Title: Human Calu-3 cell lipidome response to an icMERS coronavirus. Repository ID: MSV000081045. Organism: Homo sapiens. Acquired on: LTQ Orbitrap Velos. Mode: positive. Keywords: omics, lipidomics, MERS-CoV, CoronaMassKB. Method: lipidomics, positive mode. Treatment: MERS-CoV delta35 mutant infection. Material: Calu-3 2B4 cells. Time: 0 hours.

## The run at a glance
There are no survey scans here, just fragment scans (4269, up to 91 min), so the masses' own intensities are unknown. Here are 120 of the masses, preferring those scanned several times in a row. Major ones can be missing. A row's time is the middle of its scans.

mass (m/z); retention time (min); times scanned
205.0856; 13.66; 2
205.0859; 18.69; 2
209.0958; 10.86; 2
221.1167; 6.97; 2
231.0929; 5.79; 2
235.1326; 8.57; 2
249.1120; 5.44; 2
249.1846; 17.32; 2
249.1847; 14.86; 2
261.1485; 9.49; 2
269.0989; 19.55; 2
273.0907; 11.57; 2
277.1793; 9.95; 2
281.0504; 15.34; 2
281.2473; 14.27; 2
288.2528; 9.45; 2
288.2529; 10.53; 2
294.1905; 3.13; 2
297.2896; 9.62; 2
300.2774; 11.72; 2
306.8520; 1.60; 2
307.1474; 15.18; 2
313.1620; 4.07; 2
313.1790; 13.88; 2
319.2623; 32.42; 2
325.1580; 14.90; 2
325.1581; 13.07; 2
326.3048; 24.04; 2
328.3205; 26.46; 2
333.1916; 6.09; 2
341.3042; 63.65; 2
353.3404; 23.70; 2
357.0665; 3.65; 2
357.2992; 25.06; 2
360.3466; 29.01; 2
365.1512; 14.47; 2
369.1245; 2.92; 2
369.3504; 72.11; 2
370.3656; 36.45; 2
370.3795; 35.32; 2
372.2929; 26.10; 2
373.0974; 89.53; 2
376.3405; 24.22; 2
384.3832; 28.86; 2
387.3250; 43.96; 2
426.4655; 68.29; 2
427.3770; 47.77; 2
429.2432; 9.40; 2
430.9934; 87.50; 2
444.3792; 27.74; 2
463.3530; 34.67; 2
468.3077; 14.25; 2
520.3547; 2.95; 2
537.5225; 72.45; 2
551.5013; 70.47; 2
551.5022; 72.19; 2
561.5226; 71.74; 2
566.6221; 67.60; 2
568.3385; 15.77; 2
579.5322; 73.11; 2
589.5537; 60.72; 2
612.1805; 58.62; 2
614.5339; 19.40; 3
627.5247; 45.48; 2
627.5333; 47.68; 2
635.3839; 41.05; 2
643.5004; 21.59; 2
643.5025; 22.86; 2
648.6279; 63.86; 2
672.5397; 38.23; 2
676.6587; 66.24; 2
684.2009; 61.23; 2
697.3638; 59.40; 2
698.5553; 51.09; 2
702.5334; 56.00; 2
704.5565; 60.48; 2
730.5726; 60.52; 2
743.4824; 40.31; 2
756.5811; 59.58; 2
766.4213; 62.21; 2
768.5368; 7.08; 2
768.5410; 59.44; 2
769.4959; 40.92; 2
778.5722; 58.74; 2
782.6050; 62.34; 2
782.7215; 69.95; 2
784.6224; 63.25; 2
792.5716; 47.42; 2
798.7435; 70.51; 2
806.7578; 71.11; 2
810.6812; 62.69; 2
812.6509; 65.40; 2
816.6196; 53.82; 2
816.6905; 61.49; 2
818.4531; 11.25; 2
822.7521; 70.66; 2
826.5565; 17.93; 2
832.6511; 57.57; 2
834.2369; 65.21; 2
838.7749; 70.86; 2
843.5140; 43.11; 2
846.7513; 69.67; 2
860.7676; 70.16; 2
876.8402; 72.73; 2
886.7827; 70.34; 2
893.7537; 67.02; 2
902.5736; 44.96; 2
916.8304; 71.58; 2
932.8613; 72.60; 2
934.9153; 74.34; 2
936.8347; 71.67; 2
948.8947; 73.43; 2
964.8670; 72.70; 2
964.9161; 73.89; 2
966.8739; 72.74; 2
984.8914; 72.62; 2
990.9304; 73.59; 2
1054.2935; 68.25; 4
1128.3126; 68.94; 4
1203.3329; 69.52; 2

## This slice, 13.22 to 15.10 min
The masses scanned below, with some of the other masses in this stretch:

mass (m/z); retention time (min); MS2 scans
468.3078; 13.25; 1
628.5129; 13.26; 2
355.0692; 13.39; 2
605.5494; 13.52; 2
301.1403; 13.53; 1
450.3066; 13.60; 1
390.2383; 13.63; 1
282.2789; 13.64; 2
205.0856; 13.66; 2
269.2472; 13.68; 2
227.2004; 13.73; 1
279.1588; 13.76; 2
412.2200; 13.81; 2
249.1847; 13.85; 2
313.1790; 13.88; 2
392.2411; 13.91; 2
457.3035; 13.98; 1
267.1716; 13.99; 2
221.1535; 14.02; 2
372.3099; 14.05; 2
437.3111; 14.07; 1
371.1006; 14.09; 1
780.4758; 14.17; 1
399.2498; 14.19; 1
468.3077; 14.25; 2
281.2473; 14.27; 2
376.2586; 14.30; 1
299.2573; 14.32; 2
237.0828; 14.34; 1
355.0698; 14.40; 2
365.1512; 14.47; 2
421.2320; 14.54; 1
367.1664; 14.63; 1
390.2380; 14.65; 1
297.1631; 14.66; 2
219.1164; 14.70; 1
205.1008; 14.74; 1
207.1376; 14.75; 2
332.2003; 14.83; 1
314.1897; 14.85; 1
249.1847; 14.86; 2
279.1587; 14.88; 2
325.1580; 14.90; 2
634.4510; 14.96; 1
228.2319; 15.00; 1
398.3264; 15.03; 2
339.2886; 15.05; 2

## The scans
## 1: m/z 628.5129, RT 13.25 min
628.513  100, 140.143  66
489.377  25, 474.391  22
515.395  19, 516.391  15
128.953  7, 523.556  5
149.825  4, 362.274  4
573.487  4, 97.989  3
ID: Tentative formulas, best first: C36H70NO7+ 0.50. Under C36H70NO7+: peaks explained: 515.395 C29H55O7+, 489.377 C27H53O7+, 140.143 C9H18N+. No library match.

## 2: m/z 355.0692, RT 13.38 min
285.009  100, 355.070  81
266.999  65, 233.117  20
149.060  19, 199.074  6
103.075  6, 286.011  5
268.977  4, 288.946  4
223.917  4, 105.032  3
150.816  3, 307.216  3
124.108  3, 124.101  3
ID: Likely siloxane background ion.

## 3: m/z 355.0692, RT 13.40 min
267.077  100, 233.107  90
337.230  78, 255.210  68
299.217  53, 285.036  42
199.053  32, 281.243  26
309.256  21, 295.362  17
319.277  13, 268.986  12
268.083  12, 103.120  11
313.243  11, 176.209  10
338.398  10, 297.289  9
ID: Likely siloxane background ion. A better scan would help confirm this.

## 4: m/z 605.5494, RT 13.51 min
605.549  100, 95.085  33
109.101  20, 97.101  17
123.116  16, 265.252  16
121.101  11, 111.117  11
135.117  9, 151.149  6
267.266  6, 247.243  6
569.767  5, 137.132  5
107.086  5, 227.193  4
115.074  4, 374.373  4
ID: C39H73O4+; most likely C39H74O5 as [M+H-H2O]+. No structure assigned. Class: Glycerolipids.
Peak formulas, by exact mass: 95.085: C7H11+; 97.101: C7H13+; 107.086: C8H11+; 109.101: C8H13+; 111.117: C8H15+; 121.101: C9H13+; 123.116: C9H15+; 135.117: C10H15+; 137.132: C10H17+; 265.252: C18H33O+; 605.549: precursor

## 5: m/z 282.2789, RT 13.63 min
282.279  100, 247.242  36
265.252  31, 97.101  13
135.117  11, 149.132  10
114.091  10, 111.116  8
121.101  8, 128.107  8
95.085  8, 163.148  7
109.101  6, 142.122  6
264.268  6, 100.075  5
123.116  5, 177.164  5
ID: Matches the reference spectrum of FA 18:1 amide: C18H35NO, ion [M+H]+. Belongs to fatty acid amide.
Peak formulas, by exact mass: 95.085: C7H11+ loss of C11H25NO; 97.101: C7H13+ loss of C11H23NO; 100.075: C5H10NO+ loss of C13H26; 109.101: C8H13+ loss of C10H23NO; 111.116: C8H15+ loss of C10H21NO; 114.091: C6H12NO+ loss of C12H24; 121.101: C9H13+; 123.116: C9H15+ loss of C9H21NO; 128.107: C7H14NO+ loss of C11H22; 135.117: C10H15+; 142.122: C8H16NO+ loss of C10H20; 149.132: C11H17+; 247.242: C18H31+ loss of H2O + NH3; 265.252: C18H33O+ loss of NH3; 282.279: precursor

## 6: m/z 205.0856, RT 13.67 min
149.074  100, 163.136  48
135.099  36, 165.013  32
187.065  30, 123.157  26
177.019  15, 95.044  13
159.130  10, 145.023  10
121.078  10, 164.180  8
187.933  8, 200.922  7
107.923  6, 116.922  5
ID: Composition C12H13O3+; not identified further. A better scan would help confirm this. Some main peaks are unassigned, so the spectrum may be mixed.

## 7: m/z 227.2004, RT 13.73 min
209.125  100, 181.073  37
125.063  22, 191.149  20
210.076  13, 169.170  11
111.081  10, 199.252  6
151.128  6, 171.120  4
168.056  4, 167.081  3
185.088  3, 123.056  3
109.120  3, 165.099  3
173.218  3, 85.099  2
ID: Small ions: 169.170 C10H21N2+, 111.081 C7H11O+. No formula scored well. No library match.

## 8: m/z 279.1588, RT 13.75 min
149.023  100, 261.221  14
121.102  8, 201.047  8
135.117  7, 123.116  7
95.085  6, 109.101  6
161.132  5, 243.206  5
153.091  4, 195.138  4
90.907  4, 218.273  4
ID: C16H23O4+; most likely C16H22O4 as [M+H]+. No structure assigned. Class: Benzene and substituted derivatives.
Peak formulas, by exact mass: 95.085: C7H11+ loss of C9H12O4; 109.101: C8H13+ loss of C8H10O4; 121.102: C9H13+ loss of C7H10O4; 123.116: C9H15+ loss of C7H8O4; 135.117: C10H15+ loss of C6H8O4; 149.023: C8H5O3+ loss of C8H18O; 153.091: C9H13O2+ loss of C7H10O2; 161.132: C12H17+ loss of C4H6O4; 195.138: C12H19O2+ loss of C4H4O2

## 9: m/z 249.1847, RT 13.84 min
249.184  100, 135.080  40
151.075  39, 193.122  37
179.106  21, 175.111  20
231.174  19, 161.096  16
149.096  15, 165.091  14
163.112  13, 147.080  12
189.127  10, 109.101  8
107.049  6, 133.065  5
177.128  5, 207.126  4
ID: C16H25O2+; most likely C16H24O2 as [M+H]+. No structure assigned.
Peak formulas, by exact mass: 107.049: C7H7O+ loss of C9H18O; 109.101: C8H13+ loss of C8H12O2; 133.065: C9H9O+ loss of C7H16O; 135.080: C9H11O+ loss of C7H14O; 147.080: C10H11O+ loss of C6H14O; 149.096: C10H13O+ loss of C6H12O; 151.075: C9H11O2+ loss of C7H14; 161.096: C11H13O+ loss of C5H12O; 163.112: C11H15O+ loss of C5H10O; 165.091: C10H13O2+ loss of C6H12; 175.111: C12H15O+ loss of C4H10O; 177.128: C12H17O+ loss of C4H8O; 179.106: C11H15O2+ loss of C5H10; 189.127: C13H17O+ loss of C3H8O; 193.122: C12H17O2+ loss of C4H8; 231.174: C16H23O+ loss of H2O; 249.184: precursor

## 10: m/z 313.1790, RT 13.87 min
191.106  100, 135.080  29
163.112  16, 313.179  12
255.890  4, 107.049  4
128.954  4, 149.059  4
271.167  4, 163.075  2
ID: Composition C20H25O3+; not identified further.
Peak formulas, by exact mass: 107.049: C7H7O+; 135.080: C9H11O+ loss of C11H14O2; 163.112: C11H15O+ loss of C9H10O2; 191.106: C12H15O2+ loss of C8H10O; 313.179: precursor

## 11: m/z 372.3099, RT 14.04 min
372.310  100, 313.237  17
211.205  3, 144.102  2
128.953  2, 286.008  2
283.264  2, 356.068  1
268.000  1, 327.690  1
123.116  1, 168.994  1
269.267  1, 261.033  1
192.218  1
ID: Composition C21H42NO4+; not identified further.
Peak formulas, by exact mass: 144.102: C7H14NO2+; 211.205: C14H27O+ loss of C7H15NO3; 283.264: C18H35O2+ loss of C3H7NO2; 313.237: C18H33O4+ loss of C3H9N; 372.310: precursor

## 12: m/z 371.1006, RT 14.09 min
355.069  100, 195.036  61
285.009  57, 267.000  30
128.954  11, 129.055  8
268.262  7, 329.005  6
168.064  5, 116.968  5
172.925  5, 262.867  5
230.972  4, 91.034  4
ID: Likely siloxane background ion.

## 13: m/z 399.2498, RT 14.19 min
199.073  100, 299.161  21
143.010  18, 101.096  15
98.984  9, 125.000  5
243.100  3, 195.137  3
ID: C18H39O7P, seen as [M+H]+. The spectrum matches Tri(butoxyethyl)phosphate, CCCCOCCOP(=O)(OCCOCCCC)OCCOCCCC (MSI level 2). Class: Organic acids and derivatives > Organic phosphoric acids and derivatives.
Peak formulas, by exact mass: 98.984: H4O4P+; 101.096: C6H13O+; 125.000: C2H6O4P+; 143.010: C2H8O5P+; 199.073: C6H16O5P+; 243.100: C8H20O6P+ loss of C10H20O; 299.161: C12H28O6P+ loss of C6H12O

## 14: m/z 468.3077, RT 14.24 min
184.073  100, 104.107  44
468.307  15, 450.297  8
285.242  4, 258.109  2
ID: lysophosphatidylcholine; LPC 14:0; C22H46NO7P; [M+H]+.
Peak formulas, by exact mass: 104.107: C5H14NO+; 184.073: C5H15NO4P+; 285.242: C17H33O3+ loss of C5H14NO4P; 450.297: C22H45NO6P+ loss of H2O; 468.307: precursor

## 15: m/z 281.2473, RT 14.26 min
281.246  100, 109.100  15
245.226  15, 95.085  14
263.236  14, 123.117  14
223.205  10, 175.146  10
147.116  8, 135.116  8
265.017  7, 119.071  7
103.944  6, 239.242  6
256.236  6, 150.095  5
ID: Composition C18H33O2+; not identified further.
Peak formulas, by exact mass: 95.085: C7H11+ loss of C11H22O2; 109.100: C8H13+ loss of C10H20O2; 123.117: C9H15+ loss of C9H18O2; 135.116: C10H15+ loss of C8H18O2; 147.116: C11H15+; 223.205: C15H27O+ loss of C3H6O; 245.226: C18H29+ loss of 2 H2O; 263.236: C18H31O+ loss of H2O; 281.246: precursor

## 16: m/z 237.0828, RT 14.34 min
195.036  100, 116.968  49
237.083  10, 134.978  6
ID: Likely inorganic or metal-containing ion.

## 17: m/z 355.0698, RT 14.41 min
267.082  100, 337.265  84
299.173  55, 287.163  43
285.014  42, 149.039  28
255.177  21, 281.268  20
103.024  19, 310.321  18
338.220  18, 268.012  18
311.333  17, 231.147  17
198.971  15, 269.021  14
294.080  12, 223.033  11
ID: Likely siloxane background ion. A better scan would help confirm this.

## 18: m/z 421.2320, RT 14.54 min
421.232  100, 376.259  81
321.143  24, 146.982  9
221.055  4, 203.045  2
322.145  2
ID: Ion formula probably C18H39NaO7P+. A better scan would help confirm this.

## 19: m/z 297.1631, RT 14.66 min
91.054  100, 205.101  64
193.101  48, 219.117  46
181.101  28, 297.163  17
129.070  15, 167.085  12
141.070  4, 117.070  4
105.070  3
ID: Composition C23H21+; not identified further.
Peak formulas, by exact mass: 91.054: C7H7+; 129.070: C10H9+ loss of C13H12; 141.070: C11H9+ loss of C12H12; 167.085: C13H11+ loss of C10H10; 181.101: C14H13+ loss of C9H8; 193.101: C15H13+ loss of C8H8; 205.101: C16H13+ loss of C7H8; 219.117: C17H15+ loss of C6H6; 297.163: precursor

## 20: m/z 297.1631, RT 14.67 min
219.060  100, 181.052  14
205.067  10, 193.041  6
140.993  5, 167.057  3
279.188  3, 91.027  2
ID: Composition C23H21+; not identified further. A better scan would help confirm this. Some main peaks are unassigned, so the spectrum may be mixed.

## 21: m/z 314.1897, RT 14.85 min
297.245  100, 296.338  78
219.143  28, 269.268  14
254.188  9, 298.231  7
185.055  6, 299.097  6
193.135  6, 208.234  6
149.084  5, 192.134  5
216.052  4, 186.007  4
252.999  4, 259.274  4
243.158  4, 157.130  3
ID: Ion formula probably C23H24N+. Another ion of the same compound would help confirm this. Some main peaks are unassigned, so the spectrum may be mixed.

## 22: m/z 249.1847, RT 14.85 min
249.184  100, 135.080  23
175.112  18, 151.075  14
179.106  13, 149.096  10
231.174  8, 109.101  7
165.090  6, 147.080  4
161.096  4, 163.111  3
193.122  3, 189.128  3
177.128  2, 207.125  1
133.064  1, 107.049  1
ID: C16H25O2+; most likely C16H24O2 as [M+H]+. No structure assigned.
Peak formulas, by exact mass: 107.049: C7H7O+ loss of C9H18O; 109.101: C8H13+ loss of C8H12O2; 133.064: C9H9O+ loss of C7H16O; 135.080: C9H11O+ loss of C7H14O; 147.080: C10H11O+ loss of C6H14O; 149.096: C10H13O+ loss of C6H12O; 151.075: C9H11O2+ loss of C7H14; 161.096: C11H13O+ loss of C5H12O; 163.111: C11H15O+ loss of C5H10O; 165.090: C10H13O2+ loss of C6H12; 175.112: C12H15O+ loss of C4H10O; 177.128: C12H17O+ loss of C4H8O; 179.106: C11H15O2+ loss of C5H10; 189.128: C13H17O+ loss of C3H8O; 193.122: C12H17O2+ loss of C4H8; 231.174: C16H23O+ loss of H2O; 249.184: precursor

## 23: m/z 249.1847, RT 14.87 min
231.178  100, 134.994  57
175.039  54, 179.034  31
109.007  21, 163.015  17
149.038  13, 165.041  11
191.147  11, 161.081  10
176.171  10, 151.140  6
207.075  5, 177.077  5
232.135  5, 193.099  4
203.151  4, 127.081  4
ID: Ion formula probably C16H25O2+. A better scan would help confirm this. Some main peaks are unassigned, so the spectrum may be mixed.

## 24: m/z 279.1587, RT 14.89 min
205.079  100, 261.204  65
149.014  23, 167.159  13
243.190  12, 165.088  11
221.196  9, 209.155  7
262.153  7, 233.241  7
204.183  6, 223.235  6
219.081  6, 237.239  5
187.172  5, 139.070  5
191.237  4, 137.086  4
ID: Composition C16H23O4+; not identified further. A better scan would help confirm this. Some main peaks are unassigned, so the spectrum may be mixed.

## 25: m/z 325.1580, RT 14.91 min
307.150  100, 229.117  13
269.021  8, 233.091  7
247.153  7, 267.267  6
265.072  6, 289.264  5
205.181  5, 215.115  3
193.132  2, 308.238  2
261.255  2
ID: Ion formula probably C24H21O+. A better scan would help confirm this.

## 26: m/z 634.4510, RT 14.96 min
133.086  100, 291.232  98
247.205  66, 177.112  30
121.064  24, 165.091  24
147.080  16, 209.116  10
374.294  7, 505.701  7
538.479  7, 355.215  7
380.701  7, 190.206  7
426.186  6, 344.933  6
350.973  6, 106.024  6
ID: [M+NH4]+ of C33H60O10; best candidate, uncertain: Nonoxynol-9, CCCCCCCCCc1ccc(OCCOCCOCCOCCOCCOCCOCCOCCOCCO)cc1. Class: Phenol ethers.
Possible structures for C33H60O10 [M+NH4]+ (probability): Nonoxynol-9, CCCCCCCCCc1ccc(OCCOCCOCCOCCOCCOCCOCCOCCOCCO)cc1 0.64; CCC(C)CC(C)(CC)c1ccc(OCCOCCOCCOCCOCCOCCOCCOCCOCCO)cc1 0.06; CCC(C)CCC(CC)c1ccc(OCCOCCOCCOCCOCCOCCOCCOCCOCCO)cc1 0.05; CCCCCCC(C)(C)c1ccc(OCCOCCOCCOCCOCCOCCOCCOCCOCCO)cc1 0.04; none of these 0.21
Peak formulas, by exact mass: 121.064: C8H9O+; 133.086: C6H13O3+; 147.080: C10H11O+; 165.091: C10H13O2+; 177.112: C8H17O4+; 247.205: C17H27O+; 291.232: C19H31O2+

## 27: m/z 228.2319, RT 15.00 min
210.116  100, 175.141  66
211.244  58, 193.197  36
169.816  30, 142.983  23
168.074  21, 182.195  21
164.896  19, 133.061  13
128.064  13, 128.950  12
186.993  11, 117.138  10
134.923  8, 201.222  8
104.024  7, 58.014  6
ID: Composition C14H30NO+; not identified further. A better scan would help confirm this.

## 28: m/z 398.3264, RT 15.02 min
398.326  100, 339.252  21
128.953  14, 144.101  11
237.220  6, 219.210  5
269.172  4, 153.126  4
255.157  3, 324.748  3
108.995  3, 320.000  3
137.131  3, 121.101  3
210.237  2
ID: Composition C23H44NO4+; not identified further. Class: Fatty Acyls.
Peak formulas, by exact mass: 121.101: C9H13+; 137.131: C10H17+; 144.101: C7H14NO2+; 153.126: C10H17O+; 219.210: C16H27+ loss of C7H17NO4; 237.220: C16H29O+ loss of C7H15NO3; 339.252: C20H35O4+ loss of C3H9N; 398.326: precursor

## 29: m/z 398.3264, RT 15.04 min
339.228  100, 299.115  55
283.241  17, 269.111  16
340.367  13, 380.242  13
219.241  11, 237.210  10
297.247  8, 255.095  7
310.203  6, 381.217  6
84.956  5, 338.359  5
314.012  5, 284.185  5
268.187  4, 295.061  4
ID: Composition C23H44NO4+; not identified further. A better scan would help confirm this.

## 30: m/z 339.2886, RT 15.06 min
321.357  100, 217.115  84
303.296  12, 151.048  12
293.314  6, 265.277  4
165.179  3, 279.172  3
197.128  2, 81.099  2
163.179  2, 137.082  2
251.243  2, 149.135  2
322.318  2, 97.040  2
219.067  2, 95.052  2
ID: Composition C21H39O3+; not identified further. A better scan would help confirm this. Some main peaks are unassigned, so the spectrum may be mixed.

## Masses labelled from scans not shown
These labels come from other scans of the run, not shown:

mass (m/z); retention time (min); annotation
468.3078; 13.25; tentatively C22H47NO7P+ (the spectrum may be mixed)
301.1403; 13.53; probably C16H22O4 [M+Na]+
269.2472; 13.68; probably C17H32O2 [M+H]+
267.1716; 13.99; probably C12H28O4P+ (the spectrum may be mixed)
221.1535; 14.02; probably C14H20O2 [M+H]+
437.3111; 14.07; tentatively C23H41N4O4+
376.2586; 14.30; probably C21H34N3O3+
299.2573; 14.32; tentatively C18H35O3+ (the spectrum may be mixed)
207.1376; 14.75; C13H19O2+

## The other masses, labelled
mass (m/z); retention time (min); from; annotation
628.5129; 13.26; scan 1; no label
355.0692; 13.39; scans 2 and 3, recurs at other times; probably a siloxane background ion (perhaps background, or a peak's tail)
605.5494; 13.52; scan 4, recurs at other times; probably C39H74O5 [M+H-H2O]+ (perhaps background, or a peak's tail)
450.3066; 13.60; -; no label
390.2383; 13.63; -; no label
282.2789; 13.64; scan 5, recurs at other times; putatively FA 18:1 amide, C18H35NO [M+H]+, usually a lab contaminant (perhaps background, or a peak's tail)
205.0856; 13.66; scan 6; probably C12H13O3+ (the spectrum may be mixed)
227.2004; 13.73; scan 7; no label
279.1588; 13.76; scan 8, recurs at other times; probably C16H22O4 [M+H]+ (perhaps background, or a peak's tail)
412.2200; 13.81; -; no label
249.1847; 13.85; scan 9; probably C16H24O2 [M+H]+
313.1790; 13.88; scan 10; C20H25O3+
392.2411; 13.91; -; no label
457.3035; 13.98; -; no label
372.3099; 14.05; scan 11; C21H42NO4+
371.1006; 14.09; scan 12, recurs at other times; probably a siloxane background ion (perhaps background, or a peak's tail)
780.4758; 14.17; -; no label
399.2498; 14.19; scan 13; putatively Tri(butoxyethyl)phosphate, C18H39O7P [M+H]+, usually a lab contaminant
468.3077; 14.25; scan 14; LPC 14:0, C22H46NO7P [M+H]+
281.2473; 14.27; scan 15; C18H33O2+
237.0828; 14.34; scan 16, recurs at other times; probably an inorganic or metal-containing ion (perhaps background, or a peak's tail)
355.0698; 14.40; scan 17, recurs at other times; probably a siloxane background ion (perhaps background, or a peak's tail)
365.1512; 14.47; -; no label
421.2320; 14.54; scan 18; tentatively C18H39NaO7P+
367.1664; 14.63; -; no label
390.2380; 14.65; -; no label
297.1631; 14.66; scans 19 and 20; C23H21+
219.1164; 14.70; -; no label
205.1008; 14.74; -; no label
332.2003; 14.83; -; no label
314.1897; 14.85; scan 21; tentatively C23H24N+ (the spectrum may be mixed)
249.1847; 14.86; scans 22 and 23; probably C16H24O2 [M+H]+
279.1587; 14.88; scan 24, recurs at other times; probably C16H23O4+ (the spectrum may be mixed) (perhaps background, or a peak's tail)
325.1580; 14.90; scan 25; tentatively C24H21O+
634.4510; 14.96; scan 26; tentatively Nonoxynol-9, C33H60O10 [M+NH4]+, usually a lab contaminant
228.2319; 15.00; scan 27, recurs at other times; probably C14H30NO+ (perhaps background, or a peak's tail)
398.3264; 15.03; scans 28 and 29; C23H44NO4+
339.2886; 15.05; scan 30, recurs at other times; probably C21H39O3+ (the spectrum may be mixed) (perhaps background, or a peak's tail)